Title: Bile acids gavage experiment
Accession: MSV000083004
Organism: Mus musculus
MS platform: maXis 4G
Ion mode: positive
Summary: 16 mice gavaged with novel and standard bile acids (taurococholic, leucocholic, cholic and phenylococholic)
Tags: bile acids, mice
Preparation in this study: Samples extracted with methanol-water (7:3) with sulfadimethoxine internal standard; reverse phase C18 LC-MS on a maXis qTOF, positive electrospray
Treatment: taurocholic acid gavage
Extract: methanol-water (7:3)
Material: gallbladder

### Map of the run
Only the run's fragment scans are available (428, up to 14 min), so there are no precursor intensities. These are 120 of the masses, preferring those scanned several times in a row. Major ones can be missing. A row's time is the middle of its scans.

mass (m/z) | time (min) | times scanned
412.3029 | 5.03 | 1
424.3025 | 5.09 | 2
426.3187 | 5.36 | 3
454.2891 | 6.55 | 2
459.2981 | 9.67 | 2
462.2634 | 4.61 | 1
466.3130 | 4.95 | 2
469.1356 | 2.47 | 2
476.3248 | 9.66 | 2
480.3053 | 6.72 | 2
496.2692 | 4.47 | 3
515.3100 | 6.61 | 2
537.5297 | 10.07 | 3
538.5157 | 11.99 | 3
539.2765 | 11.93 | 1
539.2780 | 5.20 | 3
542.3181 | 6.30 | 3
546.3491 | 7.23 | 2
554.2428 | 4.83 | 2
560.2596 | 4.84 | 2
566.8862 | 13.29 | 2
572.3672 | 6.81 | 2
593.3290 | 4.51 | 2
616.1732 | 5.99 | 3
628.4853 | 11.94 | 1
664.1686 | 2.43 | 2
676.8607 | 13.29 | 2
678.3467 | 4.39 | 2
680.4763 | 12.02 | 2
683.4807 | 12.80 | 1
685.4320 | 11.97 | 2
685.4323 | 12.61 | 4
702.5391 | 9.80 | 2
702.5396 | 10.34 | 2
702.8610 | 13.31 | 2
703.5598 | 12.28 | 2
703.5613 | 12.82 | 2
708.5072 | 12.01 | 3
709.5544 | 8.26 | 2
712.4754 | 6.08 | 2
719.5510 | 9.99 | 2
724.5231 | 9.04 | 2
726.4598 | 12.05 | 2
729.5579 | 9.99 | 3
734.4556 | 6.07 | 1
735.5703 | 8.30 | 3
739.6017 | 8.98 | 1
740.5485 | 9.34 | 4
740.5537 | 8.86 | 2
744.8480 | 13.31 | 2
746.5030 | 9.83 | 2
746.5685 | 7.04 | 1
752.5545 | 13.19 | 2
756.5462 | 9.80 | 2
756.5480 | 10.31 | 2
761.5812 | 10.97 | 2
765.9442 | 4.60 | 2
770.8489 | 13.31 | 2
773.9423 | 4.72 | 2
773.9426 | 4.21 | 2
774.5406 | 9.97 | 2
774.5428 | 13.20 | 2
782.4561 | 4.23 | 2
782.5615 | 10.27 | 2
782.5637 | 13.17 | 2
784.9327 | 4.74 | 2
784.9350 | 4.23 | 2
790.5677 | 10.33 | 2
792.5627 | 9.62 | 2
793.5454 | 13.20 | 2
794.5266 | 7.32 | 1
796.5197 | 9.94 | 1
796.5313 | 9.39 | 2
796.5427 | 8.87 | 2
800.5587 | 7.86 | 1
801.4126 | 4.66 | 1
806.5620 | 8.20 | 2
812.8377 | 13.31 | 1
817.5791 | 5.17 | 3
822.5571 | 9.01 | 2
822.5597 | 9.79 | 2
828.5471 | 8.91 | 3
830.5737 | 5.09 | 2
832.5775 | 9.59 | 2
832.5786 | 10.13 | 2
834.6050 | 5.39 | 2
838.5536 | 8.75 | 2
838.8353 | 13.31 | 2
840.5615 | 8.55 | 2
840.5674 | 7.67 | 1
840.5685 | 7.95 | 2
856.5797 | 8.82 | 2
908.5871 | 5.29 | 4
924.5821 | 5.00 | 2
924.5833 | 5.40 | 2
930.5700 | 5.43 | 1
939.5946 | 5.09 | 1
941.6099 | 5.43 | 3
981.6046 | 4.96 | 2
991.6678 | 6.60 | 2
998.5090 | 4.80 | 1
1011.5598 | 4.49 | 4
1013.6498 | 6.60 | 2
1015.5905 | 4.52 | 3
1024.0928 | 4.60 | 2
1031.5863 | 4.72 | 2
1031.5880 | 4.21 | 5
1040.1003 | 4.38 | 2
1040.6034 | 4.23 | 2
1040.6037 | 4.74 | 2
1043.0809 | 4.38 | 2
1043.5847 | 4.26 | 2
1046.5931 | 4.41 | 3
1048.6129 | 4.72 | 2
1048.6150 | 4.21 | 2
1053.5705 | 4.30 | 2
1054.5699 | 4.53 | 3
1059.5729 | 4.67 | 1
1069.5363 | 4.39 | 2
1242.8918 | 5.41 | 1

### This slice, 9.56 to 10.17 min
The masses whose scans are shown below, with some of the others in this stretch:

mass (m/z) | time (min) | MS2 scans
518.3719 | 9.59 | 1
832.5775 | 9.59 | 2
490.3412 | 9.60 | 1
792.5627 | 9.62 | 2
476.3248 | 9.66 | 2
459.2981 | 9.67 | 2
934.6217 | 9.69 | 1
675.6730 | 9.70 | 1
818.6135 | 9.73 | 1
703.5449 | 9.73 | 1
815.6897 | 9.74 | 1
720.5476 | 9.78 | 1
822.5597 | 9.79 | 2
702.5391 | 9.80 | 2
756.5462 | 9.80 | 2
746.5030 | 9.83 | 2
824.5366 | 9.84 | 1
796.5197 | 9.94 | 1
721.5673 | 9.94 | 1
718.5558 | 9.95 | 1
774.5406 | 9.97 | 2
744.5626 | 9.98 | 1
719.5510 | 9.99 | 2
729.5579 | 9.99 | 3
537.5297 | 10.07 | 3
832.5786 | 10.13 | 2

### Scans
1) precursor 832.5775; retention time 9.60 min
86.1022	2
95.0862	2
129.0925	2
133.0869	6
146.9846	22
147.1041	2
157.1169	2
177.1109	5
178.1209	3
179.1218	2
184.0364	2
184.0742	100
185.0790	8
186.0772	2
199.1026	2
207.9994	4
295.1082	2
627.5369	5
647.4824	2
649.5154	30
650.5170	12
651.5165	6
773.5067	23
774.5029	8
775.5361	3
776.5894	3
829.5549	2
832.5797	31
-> Tentative composition C46H84NNaO8P+. Confidence 0.61. Class: Glycerophospholipids.
Fragment ions: m/z 774.5029 C42H74NNaO8P+; m/z 773.5067 C43H75NaO8P+; m/z 627.5369 C41H71O4+; m/z 146.9846 C4H4O4P+

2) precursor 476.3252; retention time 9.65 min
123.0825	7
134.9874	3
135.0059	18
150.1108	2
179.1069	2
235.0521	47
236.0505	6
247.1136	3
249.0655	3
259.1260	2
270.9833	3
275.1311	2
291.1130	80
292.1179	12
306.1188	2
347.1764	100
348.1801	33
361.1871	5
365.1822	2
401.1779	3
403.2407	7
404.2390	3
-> Tentative composition C30H42N3O2+. A better scan would help confirm this. Confidence 0.88.
Possible structures for C30H38N2O2 [M+NH4]+ (probability): Elacestrant, CCNCCc1ccc(CN(CC)c2cc(OC)ccc2C2CCc3cc(O)ccc3C2)cc1, p=0.12; something else, p=0.88
Fragment ions: m/z 347.1764 C22H23N2O2+; m/z 291.1130 C18H15N2O2+

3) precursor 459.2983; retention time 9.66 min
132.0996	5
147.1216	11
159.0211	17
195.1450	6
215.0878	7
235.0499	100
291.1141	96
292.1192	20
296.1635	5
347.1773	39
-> Tentative composition C28H44O3P+. This ion alone may not settle the call. Confidence 0.79.
Fragment ions: m/z 347.1773 C20H28O3P+; m/z 291.1141 C16H20O3P+; m/z 159.0211 C6H8O3P+

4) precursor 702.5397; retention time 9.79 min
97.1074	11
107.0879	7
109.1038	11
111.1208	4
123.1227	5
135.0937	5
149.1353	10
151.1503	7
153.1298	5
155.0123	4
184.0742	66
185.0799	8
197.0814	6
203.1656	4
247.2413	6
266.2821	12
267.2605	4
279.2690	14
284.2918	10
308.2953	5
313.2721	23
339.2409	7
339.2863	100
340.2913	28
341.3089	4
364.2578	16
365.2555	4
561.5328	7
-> The ion is C39H77NO7P+. A better scan would help confirm this.

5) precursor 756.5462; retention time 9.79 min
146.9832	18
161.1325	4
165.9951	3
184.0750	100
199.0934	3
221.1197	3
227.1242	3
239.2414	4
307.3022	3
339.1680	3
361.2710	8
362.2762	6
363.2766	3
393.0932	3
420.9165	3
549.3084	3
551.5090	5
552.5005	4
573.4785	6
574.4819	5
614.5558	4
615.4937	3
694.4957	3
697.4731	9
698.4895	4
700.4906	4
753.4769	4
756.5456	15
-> Probably PC 34:3, C42H78NO8P, as [M+H]+. Confidence 0.76.
Fragment ions: m/z 756.5456 C42H79NO8P+ precursor; m/z 574.4819 C36H64NO4+; m/z 184.0750 C12H10NO+

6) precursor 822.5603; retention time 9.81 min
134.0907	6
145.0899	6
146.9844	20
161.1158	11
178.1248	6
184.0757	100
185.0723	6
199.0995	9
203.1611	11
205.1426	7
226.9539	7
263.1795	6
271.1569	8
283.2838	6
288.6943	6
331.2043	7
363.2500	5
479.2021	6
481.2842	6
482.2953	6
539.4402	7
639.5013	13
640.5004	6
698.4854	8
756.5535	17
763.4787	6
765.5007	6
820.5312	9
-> Tentative composition C46H81NO9P+. Confidence 0.58.
Fragment ions: m/z 756.5535 C42H79NO8P+; m/z 331.2043 C17H32O4P+; m/z 263.1795 C20H23+; m/z 184.0757 C12H10NO+; m/z 146.9844 C4H4O4P+

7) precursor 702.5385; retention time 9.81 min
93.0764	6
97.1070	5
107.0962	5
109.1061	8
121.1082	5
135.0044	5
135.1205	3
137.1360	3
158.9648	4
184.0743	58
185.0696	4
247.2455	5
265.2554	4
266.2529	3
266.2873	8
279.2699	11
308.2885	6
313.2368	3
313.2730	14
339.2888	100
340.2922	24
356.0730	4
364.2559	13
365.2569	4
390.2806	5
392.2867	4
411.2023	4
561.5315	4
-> The ion is C39H77NO7P+. Confidence 0.94. Class: Glycerophospholipids. A better scan would help confirm this.
Fragment ions: m/z 339.2888 C21H39O3+; m/z 313.2730 C19H37O3+; m/z 184.0743 C5H15NO4P+

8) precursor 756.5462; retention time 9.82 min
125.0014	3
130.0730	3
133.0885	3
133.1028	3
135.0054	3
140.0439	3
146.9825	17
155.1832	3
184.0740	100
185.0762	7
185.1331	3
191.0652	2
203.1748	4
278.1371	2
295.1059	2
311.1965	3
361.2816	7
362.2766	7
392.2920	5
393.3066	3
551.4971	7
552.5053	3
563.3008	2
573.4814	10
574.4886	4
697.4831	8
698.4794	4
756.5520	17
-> Ion C42H79NO8P+, likely [M+H]+ of C42H78NO8P; structure open. Confidence 0.85. Class: Glycerophospholipids.
Fragment ions: m/z 756.5520 C42H79NO8P+ precursor; m/z 698.4794 C38H69NO8P+; m/z 697.4831 C39H70O8P+; m/z 392.2920 C20H43NO4P+; m/z 184.0740 C5H15NO4P+

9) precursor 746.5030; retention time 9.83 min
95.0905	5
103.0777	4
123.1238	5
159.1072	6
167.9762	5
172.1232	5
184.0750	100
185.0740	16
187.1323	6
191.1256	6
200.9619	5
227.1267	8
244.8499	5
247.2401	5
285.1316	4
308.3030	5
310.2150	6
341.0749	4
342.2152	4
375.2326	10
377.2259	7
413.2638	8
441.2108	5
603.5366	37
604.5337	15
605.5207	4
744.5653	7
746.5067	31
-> Tentative composition C41H74NNaO7P+. Confidence 0.56.
Fragment ions: m/z 746.5067 C41H74NNaO7P+ precursor; m/z 603.5366 C39H71O4+; m/z 375.2326 C26H31O2+; m/z 341.0749 C13H19NaO7P+; m/z 187.1323 C10H19O3+; m/z 184.0750 C12H10NO+

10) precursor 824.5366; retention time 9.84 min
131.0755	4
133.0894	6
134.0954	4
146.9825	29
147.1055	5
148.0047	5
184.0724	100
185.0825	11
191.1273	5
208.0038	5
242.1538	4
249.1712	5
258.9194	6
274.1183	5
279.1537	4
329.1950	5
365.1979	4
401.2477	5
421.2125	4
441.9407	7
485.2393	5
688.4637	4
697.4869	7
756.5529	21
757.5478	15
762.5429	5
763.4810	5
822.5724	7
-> Tentative composition C45H79NO10P+. Confidence 0.78. Class: Glycerophospholipids.
Fragment ions: m/z 762.5429 C44H77NO7P+; m/z 421.2125 C23H34O5P+; m/z 401.2477 C28H33O2+; m/z 329.1950 C17H29O6+; m/z 242.1538 C16H20NO+; m/z 191.1273 C9H19O4+

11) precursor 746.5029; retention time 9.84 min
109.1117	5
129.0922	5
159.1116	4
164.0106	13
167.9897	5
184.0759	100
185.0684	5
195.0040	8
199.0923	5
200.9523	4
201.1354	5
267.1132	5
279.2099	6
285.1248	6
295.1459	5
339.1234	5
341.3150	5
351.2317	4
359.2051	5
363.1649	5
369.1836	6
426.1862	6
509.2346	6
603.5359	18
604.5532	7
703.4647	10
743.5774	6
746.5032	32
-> Tentative composition C41H74NNaO7P+. Confidence 0.56.
Fragment ions: m/z 746.5032 C41H74NNaO7P+ precursor; m/z 603.5359 C39H71O4+; m/z 351.2317 C24H31O2+; m/z 267.1132 C12H21NaO3P+; m/z 195.0040 C3H9NaO6P+; m/z 184.0759 C12H10NO+

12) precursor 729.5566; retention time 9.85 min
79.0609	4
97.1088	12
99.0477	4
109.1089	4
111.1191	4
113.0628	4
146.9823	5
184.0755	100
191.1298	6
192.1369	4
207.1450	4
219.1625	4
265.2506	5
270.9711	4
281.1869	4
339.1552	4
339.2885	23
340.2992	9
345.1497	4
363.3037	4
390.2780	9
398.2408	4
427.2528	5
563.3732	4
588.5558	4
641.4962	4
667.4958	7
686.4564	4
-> Tentative composition C41H79NO7P+.

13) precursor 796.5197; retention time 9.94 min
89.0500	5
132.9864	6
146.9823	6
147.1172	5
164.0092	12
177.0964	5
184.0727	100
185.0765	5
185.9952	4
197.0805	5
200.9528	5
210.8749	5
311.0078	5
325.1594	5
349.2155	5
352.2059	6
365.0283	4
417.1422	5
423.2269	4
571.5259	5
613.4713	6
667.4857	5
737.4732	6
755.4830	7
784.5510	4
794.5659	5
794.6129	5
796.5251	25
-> Tentative composition C45H76NNaO7P+. Confidence 0.78. Class: Glycerophospholipids. This ion alone may not settle the call.
Fragment ions: m/z 796.5251 C45H76NNaO7P+ precursor; m/z 613.4713 C37H67NaO3P+; m/z 571.5259 C42H67+; m/z 423.2269 C21H37NaO5P+; m/z 352.2059 C26H26N+; m/z 325.1594 C24H21O+; m/z 197.0805 C10H13O4+; m/z 185.9952 C6H5NO4P+; m/z 164.0092 C2H8NNaO4P+; m/z 147.1172 C11H15+; m/z 146.9823 C2H5NaO4P+

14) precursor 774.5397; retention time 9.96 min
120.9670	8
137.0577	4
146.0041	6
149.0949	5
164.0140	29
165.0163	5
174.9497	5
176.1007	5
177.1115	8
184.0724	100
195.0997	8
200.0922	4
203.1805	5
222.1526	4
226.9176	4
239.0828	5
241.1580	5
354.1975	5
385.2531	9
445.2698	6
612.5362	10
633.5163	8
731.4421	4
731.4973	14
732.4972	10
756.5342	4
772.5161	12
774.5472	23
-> Tentative composition C45H77NO7P+. A better scan would help confirm this. Confidence 0.80.
Fragment ions: m/z 774.5472 C45H77NO7P+ precursor; m/z 756.5342 C45H75NO6P+; m/z 732.4972 C42H71NO7P+; m/z 612.5362 C40H70NO3+; m/z 445.2698 C23H42O6P+; m/z 385.2531 C28H33O+; m/z 241.1580 C17H21O+; m/z 239.0828 C12H16O3P+; m/z 203.1805 C15H23+; m/z 200.0922 C9H14NO4+

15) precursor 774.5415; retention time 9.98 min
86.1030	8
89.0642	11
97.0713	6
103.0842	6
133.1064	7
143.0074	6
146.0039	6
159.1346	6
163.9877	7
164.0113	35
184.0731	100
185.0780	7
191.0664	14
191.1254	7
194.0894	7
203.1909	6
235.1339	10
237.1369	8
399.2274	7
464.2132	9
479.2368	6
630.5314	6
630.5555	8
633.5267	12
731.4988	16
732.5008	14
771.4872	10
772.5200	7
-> Tentative composition C45H77NO7P+. A better scan would help confirm this. Confidence 0.71.
Fragment ions: m/z 731.4988 C43H72O7P+; m/z 633.5267 C43H69O3+; m/z 235.1339 C14H19O3+; m/z 184.0731 C5H15NO4P+; m/z 164.0113 C4H7NO4P+

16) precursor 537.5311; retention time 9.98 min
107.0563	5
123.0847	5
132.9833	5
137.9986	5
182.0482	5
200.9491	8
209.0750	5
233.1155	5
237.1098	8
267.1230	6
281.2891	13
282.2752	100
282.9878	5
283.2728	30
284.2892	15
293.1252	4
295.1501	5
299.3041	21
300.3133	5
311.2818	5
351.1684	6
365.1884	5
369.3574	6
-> The ion is C34H69N2O2+. A better scan would help confirm this. Much of the strong signal is not assigned to this ion.

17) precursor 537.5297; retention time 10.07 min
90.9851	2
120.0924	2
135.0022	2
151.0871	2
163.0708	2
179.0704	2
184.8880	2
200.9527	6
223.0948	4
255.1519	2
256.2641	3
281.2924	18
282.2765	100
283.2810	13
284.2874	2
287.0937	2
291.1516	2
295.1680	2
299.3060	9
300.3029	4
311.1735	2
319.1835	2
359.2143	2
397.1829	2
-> Tentative composition C34H69N2O2+. A better scan would help confirm this.

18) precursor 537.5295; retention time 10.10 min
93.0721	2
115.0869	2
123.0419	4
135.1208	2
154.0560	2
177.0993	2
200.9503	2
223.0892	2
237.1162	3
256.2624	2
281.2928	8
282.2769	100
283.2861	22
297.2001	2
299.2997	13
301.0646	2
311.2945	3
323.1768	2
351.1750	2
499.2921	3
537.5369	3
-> The ion is C34H69N2O2+. A better scan would help confirm this.

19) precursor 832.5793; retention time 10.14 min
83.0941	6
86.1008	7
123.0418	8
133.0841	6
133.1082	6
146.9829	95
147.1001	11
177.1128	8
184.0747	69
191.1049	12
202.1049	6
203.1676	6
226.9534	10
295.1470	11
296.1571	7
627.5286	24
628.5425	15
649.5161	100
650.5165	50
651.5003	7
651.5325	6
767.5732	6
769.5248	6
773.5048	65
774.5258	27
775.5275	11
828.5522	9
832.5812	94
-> Tentative composition C48H83NO8P+. A better scan would help confirm this.

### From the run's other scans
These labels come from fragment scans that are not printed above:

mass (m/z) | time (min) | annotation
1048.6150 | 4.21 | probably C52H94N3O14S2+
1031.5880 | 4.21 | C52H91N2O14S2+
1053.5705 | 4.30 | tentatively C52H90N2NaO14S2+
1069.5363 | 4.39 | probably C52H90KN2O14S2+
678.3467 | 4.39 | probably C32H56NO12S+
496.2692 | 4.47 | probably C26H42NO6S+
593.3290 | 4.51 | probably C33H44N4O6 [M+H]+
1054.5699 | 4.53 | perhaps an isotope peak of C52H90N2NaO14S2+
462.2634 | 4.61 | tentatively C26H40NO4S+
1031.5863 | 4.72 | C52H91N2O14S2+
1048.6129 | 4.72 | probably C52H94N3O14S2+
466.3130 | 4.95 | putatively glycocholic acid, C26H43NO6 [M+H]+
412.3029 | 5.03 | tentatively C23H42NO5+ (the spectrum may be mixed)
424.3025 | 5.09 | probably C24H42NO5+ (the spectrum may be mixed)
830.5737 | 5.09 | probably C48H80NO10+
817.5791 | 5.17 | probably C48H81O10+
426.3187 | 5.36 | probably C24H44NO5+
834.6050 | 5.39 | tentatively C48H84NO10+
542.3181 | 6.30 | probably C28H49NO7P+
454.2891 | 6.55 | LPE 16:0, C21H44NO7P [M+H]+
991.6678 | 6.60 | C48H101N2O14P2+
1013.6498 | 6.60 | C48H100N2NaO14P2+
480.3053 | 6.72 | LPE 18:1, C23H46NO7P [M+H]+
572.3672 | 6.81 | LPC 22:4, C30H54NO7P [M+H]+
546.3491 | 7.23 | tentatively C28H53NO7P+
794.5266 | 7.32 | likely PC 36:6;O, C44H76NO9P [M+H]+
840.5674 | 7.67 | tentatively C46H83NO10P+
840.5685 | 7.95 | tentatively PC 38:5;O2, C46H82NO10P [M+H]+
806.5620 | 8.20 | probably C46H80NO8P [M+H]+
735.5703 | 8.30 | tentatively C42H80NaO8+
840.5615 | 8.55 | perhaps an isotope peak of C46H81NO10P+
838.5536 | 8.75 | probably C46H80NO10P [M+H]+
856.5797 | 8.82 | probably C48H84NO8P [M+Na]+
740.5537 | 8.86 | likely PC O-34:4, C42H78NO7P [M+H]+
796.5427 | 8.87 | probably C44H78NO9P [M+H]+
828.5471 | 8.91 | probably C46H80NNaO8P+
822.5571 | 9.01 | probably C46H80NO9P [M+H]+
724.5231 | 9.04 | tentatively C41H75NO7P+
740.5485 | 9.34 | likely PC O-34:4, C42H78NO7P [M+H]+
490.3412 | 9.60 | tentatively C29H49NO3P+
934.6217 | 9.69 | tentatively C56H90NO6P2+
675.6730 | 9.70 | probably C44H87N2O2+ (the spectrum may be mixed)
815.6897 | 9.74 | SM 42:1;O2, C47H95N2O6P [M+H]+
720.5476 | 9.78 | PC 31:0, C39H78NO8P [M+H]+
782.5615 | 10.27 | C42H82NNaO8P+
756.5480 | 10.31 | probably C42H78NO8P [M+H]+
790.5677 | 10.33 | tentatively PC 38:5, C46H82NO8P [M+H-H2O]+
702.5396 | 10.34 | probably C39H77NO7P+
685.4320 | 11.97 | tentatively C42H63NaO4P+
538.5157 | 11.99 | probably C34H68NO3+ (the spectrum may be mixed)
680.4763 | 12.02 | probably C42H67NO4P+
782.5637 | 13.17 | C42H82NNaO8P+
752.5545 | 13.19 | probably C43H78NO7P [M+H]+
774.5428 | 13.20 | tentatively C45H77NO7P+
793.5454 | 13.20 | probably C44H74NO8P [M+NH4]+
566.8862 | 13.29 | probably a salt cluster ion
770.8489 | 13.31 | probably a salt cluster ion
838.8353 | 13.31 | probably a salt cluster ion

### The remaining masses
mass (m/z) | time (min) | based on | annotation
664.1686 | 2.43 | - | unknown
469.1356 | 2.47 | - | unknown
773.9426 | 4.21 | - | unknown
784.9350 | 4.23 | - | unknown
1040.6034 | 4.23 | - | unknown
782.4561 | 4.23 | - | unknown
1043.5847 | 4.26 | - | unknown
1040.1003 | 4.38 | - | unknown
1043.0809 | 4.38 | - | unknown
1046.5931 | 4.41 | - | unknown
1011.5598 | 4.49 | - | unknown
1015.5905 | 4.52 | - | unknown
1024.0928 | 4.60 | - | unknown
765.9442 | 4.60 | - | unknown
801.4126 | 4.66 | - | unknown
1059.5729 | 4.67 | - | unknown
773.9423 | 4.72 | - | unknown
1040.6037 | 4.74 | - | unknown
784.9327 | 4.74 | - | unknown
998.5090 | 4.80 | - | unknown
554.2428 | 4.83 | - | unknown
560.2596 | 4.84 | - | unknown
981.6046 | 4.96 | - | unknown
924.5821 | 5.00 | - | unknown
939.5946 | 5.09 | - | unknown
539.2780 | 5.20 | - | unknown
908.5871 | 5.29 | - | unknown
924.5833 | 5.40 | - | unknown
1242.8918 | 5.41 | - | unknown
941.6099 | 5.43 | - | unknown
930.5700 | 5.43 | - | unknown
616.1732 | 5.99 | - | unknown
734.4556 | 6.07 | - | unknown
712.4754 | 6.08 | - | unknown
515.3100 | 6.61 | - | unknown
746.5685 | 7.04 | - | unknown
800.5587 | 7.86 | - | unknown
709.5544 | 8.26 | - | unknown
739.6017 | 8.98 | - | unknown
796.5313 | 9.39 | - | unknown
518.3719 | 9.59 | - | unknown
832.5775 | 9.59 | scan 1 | tentatively C46H84NNaO8P+
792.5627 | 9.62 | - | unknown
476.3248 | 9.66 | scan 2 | tentatively C30H42N3O2+
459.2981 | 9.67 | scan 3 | tentatively C28H44O3P+
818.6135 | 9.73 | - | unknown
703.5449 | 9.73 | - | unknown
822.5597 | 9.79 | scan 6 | tentatively C46H81NO9P+
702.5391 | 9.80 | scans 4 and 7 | probably C39H77NO7P+
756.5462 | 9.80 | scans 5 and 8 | likely PC 34:3, C42H78NO8P [M+H]+
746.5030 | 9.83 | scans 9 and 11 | tentatively C41H74NNaO7P+
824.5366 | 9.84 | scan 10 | tentatively C45H79NO10P+
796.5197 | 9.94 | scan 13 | tentatively C45H76NNaO7P+
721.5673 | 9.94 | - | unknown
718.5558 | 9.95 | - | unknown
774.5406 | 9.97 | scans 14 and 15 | tentatively C45H77NO7P+
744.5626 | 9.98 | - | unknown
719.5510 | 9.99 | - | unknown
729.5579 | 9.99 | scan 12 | perhaps an isotope peak of C41H79NO7P+
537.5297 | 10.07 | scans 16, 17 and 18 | probably C34H69N2O2+ (the spectrum may be mixed)
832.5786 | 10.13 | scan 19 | tentatively C48H83NO8P+
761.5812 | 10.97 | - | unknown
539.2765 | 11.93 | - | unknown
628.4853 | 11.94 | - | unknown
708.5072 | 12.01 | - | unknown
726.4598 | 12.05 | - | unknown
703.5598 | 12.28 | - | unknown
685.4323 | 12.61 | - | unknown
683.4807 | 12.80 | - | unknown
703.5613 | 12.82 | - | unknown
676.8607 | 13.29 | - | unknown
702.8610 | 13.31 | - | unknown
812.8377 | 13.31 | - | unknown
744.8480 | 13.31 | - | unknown